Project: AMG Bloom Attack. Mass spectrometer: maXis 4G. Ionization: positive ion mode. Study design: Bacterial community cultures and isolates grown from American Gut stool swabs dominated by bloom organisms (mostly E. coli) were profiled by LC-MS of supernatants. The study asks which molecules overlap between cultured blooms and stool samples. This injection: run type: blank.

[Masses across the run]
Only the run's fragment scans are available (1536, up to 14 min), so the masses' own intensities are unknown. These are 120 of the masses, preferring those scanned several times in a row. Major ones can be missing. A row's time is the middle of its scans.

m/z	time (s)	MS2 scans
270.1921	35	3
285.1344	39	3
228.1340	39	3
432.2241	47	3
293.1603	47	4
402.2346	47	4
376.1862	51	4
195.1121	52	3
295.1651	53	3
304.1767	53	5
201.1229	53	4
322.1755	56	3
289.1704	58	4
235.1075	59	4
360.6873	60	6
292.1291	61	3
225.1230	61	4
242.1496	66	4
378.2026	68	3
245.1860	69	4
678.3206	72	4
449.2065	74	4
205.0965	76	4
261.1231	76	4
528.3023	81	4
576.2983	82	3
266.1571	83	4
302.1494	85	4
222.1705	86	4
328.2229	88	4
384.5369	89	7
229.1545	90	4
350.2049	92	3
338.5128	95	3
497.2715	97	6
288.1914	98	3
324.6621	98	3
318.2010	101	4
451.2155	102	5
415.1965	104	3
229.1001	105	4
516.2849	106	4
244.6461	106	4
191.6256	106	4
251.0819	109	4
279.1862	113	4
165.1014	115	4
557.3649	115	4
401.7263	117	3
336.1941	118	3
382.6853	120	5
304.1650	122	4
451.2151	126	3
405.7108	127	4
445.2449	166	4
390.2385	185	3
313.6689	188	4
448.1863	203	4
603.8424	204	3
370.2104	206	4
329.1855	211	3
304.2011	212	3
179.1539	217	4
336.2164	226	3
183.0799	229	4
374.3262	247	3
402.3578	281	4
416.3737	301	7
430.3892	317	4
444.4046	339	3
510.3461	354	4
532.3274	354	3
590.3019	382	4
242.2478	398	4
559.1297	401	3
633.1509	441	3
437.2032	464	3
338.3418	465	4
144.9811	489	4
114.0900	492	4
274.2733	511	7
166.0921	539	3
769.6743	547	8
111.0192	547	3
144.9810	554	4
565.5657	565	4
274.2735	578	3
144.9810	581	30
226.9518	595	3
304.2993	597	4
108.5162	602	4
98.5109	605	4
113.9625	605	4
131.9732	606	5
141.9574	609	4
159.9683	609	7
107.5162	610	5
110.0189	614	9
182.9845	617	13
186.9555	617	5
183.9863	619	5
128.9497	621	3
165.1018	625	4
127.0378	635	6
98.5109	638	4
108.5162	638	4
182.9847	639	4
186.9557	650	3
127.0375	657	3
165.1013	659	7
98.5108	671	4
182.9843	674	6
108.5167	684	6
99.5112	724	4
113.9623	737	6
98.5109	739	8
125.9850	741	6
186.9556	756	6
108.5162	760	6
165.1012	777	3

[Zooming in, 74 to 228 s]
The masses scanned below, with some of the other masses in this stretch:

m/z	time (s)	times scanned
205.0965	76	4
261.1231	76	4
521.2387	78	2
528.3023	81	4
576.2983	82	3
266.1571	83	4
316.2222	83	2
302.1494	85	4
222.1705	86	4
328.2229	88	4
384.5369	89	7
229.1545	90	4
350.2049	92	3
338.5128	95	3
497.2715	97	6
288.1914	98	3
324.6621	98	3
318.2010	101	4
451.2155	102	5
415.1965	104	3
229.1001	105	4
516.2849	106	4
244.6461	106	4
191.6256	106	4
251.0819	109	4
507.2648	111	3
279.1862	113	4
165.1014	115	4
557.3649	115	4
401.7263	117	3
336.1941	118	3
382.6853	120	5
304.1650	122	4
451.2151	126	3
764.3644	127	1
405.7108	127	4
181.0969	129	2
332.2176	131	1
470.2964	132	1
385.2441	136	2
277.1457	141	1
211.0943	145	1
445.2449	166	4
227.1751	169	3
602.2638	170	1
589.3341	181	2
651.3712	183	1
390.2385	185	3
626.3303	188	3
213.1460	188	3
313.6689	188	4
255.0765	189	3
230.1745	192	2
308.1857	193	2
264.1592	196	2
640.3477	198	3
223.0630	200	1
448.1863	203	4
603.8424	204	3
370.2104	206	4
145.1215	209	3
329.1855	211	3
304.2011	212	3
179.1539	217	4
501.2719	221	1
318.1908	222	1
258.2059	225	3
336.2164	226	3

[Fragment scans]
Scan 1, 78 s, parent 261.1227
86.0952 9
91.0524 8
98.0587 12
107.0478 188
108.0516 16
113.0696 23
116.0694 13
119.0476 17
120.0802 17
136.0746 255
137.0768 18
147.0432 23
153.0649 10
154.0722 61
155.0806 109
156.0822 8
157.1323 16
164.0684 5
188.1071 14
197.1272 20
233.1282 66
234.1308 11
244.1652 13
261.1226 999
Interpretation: Tentative: cyclo(tyrosyl-prolyl) (C14H16N2O3, [M+H]+), O=C1C(Cc2ccc(O)cc2)N=C(O)C2CCCN12, or a close isomer.
Annotated peaks: 261.1226 precursor | 155.0806 C7H11N2O2+ | 154.0722 C7H10N2O2+• | 153.0649 C7H9N2O2+ | 147.0432 C9H7O2+ | 136.0746 C8H10NO+ | 119.0476 C8H7O+ | 113.0696 C5H9N2O+ | 107.0478 C7H7O+ | 98.0587 C5H8NO+

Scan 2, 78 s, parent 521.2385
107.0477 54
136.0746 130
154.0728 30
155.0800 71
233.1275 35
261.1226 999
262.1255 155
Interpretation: Elutes with scan 1, and the two masses fit one molecule, C14H16N2O3, as [M+H]+ there and [2M+H]+ here. That would make the ion C28H33N4O6+.
Annotated peaks: 261.1226 C14H17N2O3+ | 155.0800 C7H11N2O2+ | 136.0746 C8H10NO+ | 107.0477 C7H7O+

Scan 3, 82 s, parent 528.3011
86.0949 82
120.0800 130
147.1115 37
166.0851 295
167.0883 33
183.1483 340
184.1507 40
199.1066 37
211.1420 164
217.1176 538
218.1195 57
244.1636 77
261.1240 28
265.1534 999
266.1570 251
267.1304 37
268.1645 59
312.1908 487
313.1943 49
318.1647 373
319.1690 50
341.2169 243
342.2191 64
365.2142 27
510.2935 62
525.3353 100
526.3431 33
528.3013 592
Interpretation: Likely formula C24H41N5O8 ([M+H]+, ion C24H42N5O8+). (p = 0.94).
Candidates for C24H41N5O8 [M+H]+, with the chance of each: 0.08 CCC(C)C(NC(=O)C1CCCN1)C(=O)NC(C(=O)N1CCCC1C(=O)NC(C(=O)O)C(C)O)C(C)O (in silico) | 0.05 CC(C)CC(NC(=O)C1CCCN1)C(=O)NC(C(=O)N1CCCC1C(=O)NC(C(=O)O)C(C)O)C(C)O (in silico) | 0.87 something else
Annotated peaks: 528.3013 precursor | 265.1534 C14H21N2O3+ | 244.1636 C11H22N3O3+ | 217.1176 C9H17N2O4+ | 211.1420 C11H19N2O2+ | 183.1483 C10H19N2O+ | 166.0851 C9H12NO2+ | 120.0800 C8H10N+ | 86.0949 C5H12N+

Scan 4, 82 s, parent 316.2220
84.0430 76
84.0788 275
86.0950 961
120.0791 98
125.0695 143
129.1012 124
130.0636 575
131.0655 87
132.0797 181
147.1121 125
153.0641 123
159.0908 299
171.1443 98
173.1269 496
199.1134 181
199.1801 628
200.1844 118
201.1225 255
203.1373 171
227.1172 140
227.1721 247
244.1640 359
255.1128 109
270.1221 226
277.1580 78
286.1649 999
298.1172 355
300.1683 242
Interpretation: Likely formula C15H29N3O4 ([M+H]+, ion C15H30N3O4+). (p = 0.95).
Annotated peaks: 244.1640 C11H22N3O3+ loss of C4H8O | 203.1373 C9H19N2O3+ | 201.1225 C9H17N2O3+ | 173.1269 C8H17N2O2+ | 159.0908 C10H11N2+ | 153.0641 C7H9N2O2+ | 147.1121 C6H15N2O2+ | 132.0797 C9H10N+ | 130.0636 C9H8N+ | 129.1012 C6H13N2O+ | 125.0695 C6H9N2O+ | 120.0791 C8H10N+ | 86.0950 C5H12N+ | 84.0430 C4H6NO+

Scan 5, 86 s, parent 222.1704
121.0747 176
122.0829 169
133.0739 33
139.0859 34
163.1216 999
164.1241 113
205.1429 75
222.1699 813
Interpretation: Likely formula C11H19N5 ([M+H]+, ion C11H20N5+). (p = 0.99).
Annotated peaks: 222.1699 precursor | 205.1429 C11H17N4+ loss of NH3 | 163.1216 C10H15N2+ loss of CH5N3 | 122.0829 C7H10N2+• | 121.0747 C7H9N2+

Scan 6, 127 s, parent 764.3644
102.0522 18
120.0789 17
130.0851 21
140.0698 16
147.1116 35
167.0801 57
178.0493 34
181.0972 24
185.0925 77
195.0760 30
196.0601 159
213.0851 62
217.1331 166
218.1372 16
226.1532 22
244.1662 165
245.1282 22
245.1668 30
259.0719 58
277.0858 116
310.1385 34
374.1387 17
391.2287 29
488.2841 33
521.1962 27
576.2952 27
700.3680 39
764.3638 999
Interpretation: Fragments with one fitting formula: 147.1116 C6H15N2O2+, 140.0698 C7H10NO2+.

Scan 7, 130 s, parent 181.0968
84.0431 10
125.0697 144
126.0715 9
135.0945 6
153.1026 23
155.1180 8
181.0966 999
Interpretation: Ion formula C9H13N2O2+; adduct and structure open. (p = 1.00).
Annotated peaks: 181.0966 precursor | 125.0697 C6H9N2O+ loss of C3H4O | 84.0431 C4H6NO+ loss of C5H7NO

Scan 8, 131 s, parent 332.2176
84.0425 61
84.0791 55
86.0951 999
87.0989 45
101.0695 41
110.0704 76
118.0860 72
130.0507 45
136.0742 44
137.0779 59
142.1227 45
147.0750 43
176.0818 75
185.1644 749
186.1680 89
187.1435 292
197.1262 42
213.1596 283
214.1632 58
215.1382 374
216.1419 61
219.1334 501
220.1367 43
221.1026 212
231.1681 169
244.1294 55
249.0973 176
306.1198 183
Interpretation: Likely formula C15H29N3O5 ([M+H]+, ion C15H30N3O5+). (p = 0.98).
Annotated peaks: 231.1681 C11H23N2O3+ | 221.1026 C12H15NO3+• | 215.1382 C10H19N2O3+ | 197.1262 C10H17N2O2+ | 187.1435 C9H19N2O2+ | 185.1644 C10H21N2O+ | 147.0750 C5H11N2O3+ | 136.0742 C8H10NO+ | 118.0860 C5H12NO2+ | 110.0704 C5H8N3+ | 101.0695 C4H9N2O+ | 86.0951 C5H12N+

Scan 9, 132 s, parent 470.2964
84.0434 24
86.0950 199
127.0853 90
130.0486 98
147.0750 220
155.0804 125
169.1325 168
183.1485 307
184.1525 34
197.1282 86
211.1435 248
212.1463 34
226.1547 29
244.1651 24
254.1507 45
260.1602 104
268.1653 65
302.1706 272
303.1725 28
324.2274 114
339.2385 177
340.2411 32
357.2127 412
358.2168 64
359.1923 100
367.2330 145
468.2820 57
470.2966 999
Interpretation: Likely formula C22H39N5O6 ([M+H]+, ion C22H40N5O6+). (p = 0.96). Likely class: Polypeptides.
Annotated peaks: 470.2966 precursor | 359.1923 C20H27N2O4+ | 268.1653 C15H24O4+• | 211.1435 C11H19N2O2+ | 183.1485 C10H19N2O+ | 169.1325 C9H17N2O+ | 155.0804 C7H11N2O2+ | 147.0750 C5H11N2O3+ | 130.0486 C5H8NO3+ | 127.0853 C6H11N2O+ | 86.0950 C5H12N+ | 84.0434 C4H6NO+

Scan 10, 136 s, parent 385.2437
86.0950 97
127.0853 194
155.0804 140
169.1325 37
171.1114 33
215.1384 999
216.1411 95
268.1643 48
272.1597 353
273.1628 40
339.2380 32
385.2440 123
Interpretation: Likely formula C18H32N4O5 ([M+H]+, ion C18H33N4O5+). (p = 1.00).
Candidates for C18H32N4O5 [M+H]+, with the chance of each: 0.11 CCC(C)C(N)C(=O)NCC(=O)N1CCCC1C(=O)NC(C(=O)O)C(C)C (in silico) | 0.11 CC(C)CC(N)C(=O)NCC(=O)N1CCCC1C(=O)NC(C(=O)O)C(C)C (in silico) | 0.78 something else
Annotated peaks: 385.2440 precursor | 268.1643 C13H22N3O3+ | 215.1384 C10H19N2O3+ | 155.0804 C7H11N2O2+ | 127.0853 C6H11N2O+ | 86.0950 C5H12N+

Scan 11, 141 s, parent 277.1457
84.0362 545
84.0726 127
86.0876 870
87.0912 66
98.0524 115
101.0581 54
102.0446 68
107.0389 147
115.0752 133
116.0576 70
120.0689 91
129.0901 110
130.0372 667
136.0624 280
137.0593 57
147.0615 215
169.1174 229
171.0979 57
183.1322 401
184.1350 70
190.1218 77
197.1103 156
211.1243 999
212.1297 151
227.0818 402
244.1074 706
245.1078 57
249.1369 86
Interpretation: Fragments with one fitting formula: 129.0901 C7H13O2+, 115.0752 C6H11O2+.

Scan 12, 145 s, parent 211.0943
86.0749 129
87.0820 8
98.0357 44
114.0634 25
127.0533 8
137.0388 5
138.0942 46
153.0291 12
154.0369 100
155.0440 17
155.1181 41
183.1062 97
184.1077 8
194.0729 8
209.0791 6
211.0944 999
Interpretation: Fragments with one fitting formula: 155.0440 C6H7N2O3+.

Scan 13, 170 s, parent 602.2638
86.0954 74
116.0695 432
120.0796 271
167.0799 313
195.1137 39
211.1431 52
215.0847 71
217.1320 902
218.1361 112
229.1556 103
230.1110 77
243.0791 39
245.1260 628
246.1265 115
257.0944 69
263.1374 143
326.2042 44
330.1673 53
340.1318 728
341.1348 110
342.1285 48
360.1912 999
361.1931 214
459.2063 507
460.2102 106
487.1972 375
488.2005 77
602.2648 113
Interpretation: Likely formula C29H39N5O7S ([M+H]+, ion C29H40N5O7S+). (p = 0.99). Likely class: Polypeptides.
Candidates for C29H39N5O7S [M+H]+, with the chance of each: 0.21 CSCCC(NC(=O)C1CCC(=O)N1)C(=O)N1CCCC1C(=O)NC(Cc1ccccc1)C(=O)N1CCCC1C(=O)O (in silico) | 0.79 something else
Annotated peaks: 602.2648 precursor | 487.1972 C24H31N4O5S+ | 326.2042 C16H28N3O4+ | 263.1374 C14H19N2O3+ | 245.1260 C14H17N2O2+ | 230.1110 C9H16N3O4+ | 217.1320 C13H17N2O+ | 211.1431 C11H19N2O2+ | 167.0799 C8H11N2O2+ | 120.0796 C8H10N+ | 116.0695 C5H10NO2+ | 86.0954 C5H12N+

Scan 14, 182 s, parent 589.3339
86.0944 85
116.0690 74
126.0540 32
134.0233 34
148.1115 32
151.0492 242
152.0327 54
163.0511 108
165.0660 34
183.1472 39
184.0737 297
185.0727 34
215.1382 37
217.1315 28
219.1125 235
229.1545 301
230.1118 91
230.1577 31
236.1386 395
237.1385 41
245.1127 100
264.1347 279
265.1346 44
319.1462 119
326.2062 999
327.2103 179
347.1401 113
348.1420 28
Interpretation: Likely formula C29H44N6O7 ([M+H]+, ion C29H45N6O7+). (p = 0.93).
Annotated peaks: 347.1401 C12H21N5O7+• | 245.1127 C11H13N6O+ | 230.1118 C9H16N3O4+ | 229.1545 C14H19N3+• | 152.0327 C7H6NO3+ | 151.0492 C7H7N2O2+ | 116.0690 C5H10NO2+

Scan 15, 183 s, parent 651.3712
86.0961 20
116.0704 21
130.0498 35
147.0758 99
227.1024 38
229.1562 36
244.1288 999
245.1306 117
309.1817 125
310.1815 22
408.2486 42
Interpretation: Likely formula C31H50N6O9 ([M+H]+, ion C31H51N6O9+). (p = 0.92).
Annotated peaks: 309.1817 C21H25O2+ | 147.0758 C5H11N2O3+

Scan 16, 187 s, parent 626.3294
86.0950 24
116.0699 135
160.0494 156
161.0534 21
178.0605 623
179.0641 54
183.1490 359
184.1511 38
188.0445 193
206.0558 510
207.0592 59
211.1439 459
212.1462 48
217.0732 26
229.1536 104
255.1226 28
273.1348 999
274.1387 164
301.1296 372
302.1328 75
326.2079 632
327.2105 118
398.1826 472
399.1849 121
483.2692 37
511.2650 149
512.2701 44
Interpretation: Likely formula C31H43N7O7 ([M+H]+, ion C31H44N7O7+). (p = 0.96). Likely class: Carboxylic acids and derivatives.
Annotated peaks: 273.1348 C16H19NO3+• | 229.1536 C11H21N2O3+ | 206.0558 C11H10O4+• | 188.0445 C9H6N3O2+ | 178.0605 C8H8N3O2+ | 160.0494 C8H6N3O+ | 116.0699 C5H10NO2+

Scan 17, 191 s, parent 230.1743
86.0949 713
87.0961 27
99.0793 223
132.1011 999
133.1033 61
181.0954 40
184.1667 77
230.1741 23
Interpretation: Likely formula C12H23NO3 ([M+H]+, ion C12H24NO3+). (p = 1.00). Likely class: Carboxylic acids and derivatives.
Annotated peaks: 230.1741 precursor | 132.1011 C6H14NO2+ loss of C6H10O | 99.0793 C6H11O+ | 86.0949 C5H12N+

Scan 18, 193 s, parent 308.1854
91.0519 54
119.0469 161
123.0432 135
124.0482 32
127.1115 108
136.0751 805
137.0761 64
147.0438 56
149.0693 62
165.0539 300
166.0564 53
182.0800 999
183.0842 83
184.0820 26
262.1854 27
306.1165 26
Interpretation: Putatively Tyr-C8:0 (C17H25NO4, [M+H]+): CCCCCCCC(=O)NC(Cc1ccc(O)cc1)C(=O)O Isomers are not excluded.
Annotated peaks: 182.0800 C9H12NO3+ (piece *NC(Cc1ccc(O)cc1)C(=O)O) | 165.0539 C9H9O3+ (piece *C(Cc1ccc(O)cc1)C(=O)O) | 147.0438 C9H7O2+ | 136.0751 C8H10NO+ tyrosine immonium | 127.1115 C8H15O+ (piece *C(=O)CCCCCCC) | 123.0432 C7H7O2+

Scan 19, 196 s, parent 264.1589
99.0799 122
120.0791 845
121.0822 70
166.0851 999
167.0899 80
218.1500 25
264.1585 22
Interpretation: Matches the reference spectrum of Phe-C6:0. Formula C15H21NO3, ion [M+H]+, structure CCCCCC(=O)NC(Cc1ccccc1)C(=O)O. Isomers are not excluded.
Annotated peaks: 264.1585 precursor | 166.0851 C9H12NO2+ (piece *NC(Cc1ccccc1)C(=O)O) | 120.0791 C8H10N+ phenylalanine immonium | 99.0799 C6H11O+ (piece *C(=O)CCCCC)

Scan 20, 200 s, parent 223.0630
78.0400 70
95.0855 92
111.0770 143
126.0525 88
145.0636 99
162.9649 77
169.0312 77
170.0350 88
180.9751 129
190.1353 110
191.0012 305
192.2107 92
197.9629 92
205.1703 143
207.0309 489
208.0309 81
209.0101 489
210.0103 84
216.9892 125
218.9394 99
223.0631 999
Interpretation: Mass differences fit 3 H2O to 169.0312. Fragments with one fitting formula: 95.0855 C7H11+.

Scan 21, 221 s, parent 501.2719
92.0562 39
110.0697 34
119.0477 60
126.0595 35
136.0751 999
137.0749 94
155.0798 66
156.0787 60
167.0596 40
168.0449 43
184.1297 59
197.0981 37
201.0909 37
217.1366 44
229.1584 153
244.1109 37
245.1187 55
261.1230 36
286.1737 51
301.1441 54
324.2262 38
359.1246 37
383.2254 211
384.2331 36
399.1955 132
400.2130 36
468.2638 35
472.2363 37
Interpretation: Fragments with one fitting formula: 156.0787 C11H10N+, 136.0751 C8H10NO+. Possible markers: 136.0751 (tyrosine immonium).

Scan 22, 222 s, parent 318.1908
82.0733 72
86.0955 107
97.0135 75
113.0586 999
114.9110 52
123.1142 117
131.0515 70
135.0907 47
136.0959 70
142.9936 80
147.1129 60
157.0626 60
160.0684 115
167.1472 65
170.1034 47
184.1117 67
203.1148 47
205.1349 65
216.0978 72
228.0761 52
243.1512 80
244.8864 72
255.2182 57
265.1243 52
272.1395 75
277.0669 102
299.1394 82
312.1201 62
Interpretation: Best ion formula, uncertain: C15H28NO6+. (p = 0.58).
Annotated peaks: 157.0626 C11H9O+ | 136.0959 C5H14NO3+ | 113.0586 C6H9O2+ | 86.0955 C5H12N+

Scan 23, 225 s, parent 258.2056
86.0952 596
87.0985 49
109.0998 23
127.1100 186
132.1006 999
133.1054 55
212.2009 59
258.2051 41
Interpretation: Likely formula C14H27NO3 ([M+H]+, ion C14H28NO3+). (p = 1.00).
Candidates for C14H27NO3 [M+H]+, with the chance of each: 0.14 Leu-C8:0, CCCCCCCC(=O)NC(CC(C)C)C(=O)O | 0.06 3-methyl-2-(octanoylamino)pentanoic acid, CCCCCCCC(=O)NC(C(=O)O)C(C)CC (in silico) | 0.80 something else
Annotated peaks: 258.2051 precursor | 132.1006 C6H14NO2+ | 127.1100 C8H15O+ | 86.0952 C5H12N+

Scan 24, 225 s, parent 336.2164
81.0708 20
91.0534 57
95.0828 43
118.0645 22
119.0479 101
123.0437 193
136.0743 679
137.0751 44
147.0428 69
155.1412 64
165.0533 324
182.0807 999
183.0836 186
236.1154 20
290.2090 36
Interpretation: Neutral formula C19H29NO4 ([M+H]+); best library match C10:0 N-Acyl Tyrosine, SMILES CCCCCCCCCC(=O)NC(Cc1ccc(O)cc1)C(=O)O.
Annotated peaks: 290.2090 C18H28NO2+ loss of CH2O2 | 182.0807 C9H12NO3+ (piece *NC(Cc1ccc(O)cc1)C(=O)O) | 165.0533 C9H9O3+ (piece *C(Cc1ccc(O)cc1)C(=O)O) | 155.1412 C10H19O+ (piece *C(=O)CCCCCCCCC) | 147.0428 C9H7O2+ | 136.0743 C8H10NO+ tyrosine immonium | 123.0437 C7H7O2+ | 119.0479 C8H7O+ | 91.0534 C7H7+ benzyl/tropylium

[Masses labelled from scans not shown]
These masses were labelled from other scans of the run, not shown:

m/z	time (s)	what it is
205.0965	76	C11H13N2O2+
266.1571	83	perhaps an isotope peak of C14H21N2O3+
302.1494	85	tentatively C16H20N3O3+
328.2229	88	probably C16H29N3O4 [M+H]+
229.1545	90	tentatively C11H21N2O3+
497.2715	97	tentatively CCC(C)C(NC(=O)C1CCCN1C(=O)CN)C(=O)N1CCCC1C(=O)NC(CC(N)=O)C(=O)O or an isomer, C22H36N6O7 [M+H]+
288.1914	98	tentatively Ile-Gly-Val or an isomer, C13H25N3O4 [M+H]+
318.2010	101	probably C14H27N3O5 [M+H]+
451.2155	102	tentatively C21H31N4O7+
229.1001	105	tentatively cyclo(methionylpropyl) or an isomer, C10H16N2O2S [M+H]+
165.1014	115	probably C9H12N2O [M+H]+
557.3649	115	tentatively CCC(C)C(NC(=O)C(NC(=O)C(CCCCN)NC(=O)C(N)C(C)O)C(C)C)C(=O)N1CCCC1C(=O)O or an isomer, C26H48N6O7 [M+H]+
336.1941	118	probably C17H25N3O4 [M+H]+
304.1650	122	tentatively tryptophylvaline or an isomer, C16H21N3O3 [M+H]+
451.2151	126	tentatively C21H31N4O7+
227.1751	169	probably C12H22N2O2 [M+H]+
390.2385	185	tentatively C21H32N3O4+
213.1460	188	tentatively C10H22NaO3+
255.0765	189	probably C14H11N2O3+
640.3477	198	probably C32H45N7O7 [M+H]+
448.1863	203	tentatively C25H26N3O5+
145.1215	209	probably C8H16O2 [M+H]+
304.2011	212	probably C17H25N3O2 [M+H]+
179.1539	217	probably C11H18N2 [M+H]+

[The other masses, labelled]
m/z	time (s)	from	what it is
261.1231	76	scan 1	tentatively cyclo(tyrosyl-prolyl) or an isomer, C14H16N2O3 [M+H]+
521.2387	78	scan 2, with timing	probably [2M+H]+ of the molecule that gives 261.1231 (tentatively cyclo(tyrosyl-prolyl) or an isomer)
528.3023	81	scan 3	probably C24H41N5O8 [M+H]+
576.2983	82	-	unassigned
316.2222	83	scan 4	probably C15H29N3O4 [M+H]+
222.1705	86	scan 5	probably C11H19N5 [M+H]+
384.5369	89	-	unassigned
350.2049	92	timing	probably [M+Na]+ of the molecule that gives 328.2229 (C16H29N3O4)
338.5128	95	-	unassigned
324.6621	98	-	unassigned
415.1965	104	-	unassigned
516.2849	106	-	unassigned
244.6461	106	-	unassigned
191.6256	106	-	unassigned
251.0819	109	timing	probably [M+Na]+ of the molecule that gives 229.1001 (tentatively cyclo(methionylpropyl) or an isomer)
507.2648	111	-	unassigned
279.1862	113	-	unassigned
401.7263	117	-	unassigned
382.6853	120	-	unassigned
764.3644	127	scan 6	unassigned
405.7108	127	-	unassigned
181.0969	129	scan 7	C9H13N2O2+
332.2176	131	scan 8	probably C15H29N3O5 [M+H]+
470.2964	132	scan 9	probably C22H39N5O6 [M+H]+
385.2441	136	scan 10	probably C18H32N4O5 [M+H]+
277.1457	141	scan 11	unassigned
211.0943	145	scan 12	unassigned
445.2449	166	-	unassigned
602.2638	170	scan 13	probably C29H39N5O7S [M+H]+
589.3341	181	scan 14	probably C29H44N6O7 [M+H]+
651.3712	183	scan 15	probably C31H50N6O9 [M+H]+
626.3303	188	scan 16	probably C31H43N7O7 [M+H]+
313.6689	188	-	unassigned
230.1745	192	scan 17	probably C12H23NO3 [M+H]+
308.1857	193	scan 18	putatively Tyr-C8:0, C17H25NO4 [M+H]+
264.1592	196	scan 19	putatively Phe-C6:0, C15H21NO3 [M+H]+
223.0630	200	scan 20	unassigned
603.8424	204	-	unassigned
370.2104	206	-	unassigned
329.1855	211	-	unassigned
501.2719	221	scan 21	unassigned
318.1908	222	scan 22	tentatively C15H28NO6+
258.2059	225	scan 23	probably C14H27NO3 [M+H]+
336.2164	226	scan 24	putatively C10:0 N-Acyl Tyrosine, C19H29NO4 [M+H]+

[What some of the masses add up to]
- At 76 s, 2 masses probably come from one molecule, tentatively cyclo(tyrosyl-prolyl) or an isomer (C14H16N2O3): 261.1231 [M+H]+ and 521.2387 [2M+H]+.
- At 88 s, 2 masses probably come from one molecule, C16H29N3O4: 328.2229 [M+H]+ and 350.2049 [M+Na]+.
- At 105 s, 2 masses probably come from one molecule, tentatively cyclo(methionylpropyl) or an isomer (C10H16N2O2S): 229.1001 [M+H]+ and 251.0819 [M+Na]+.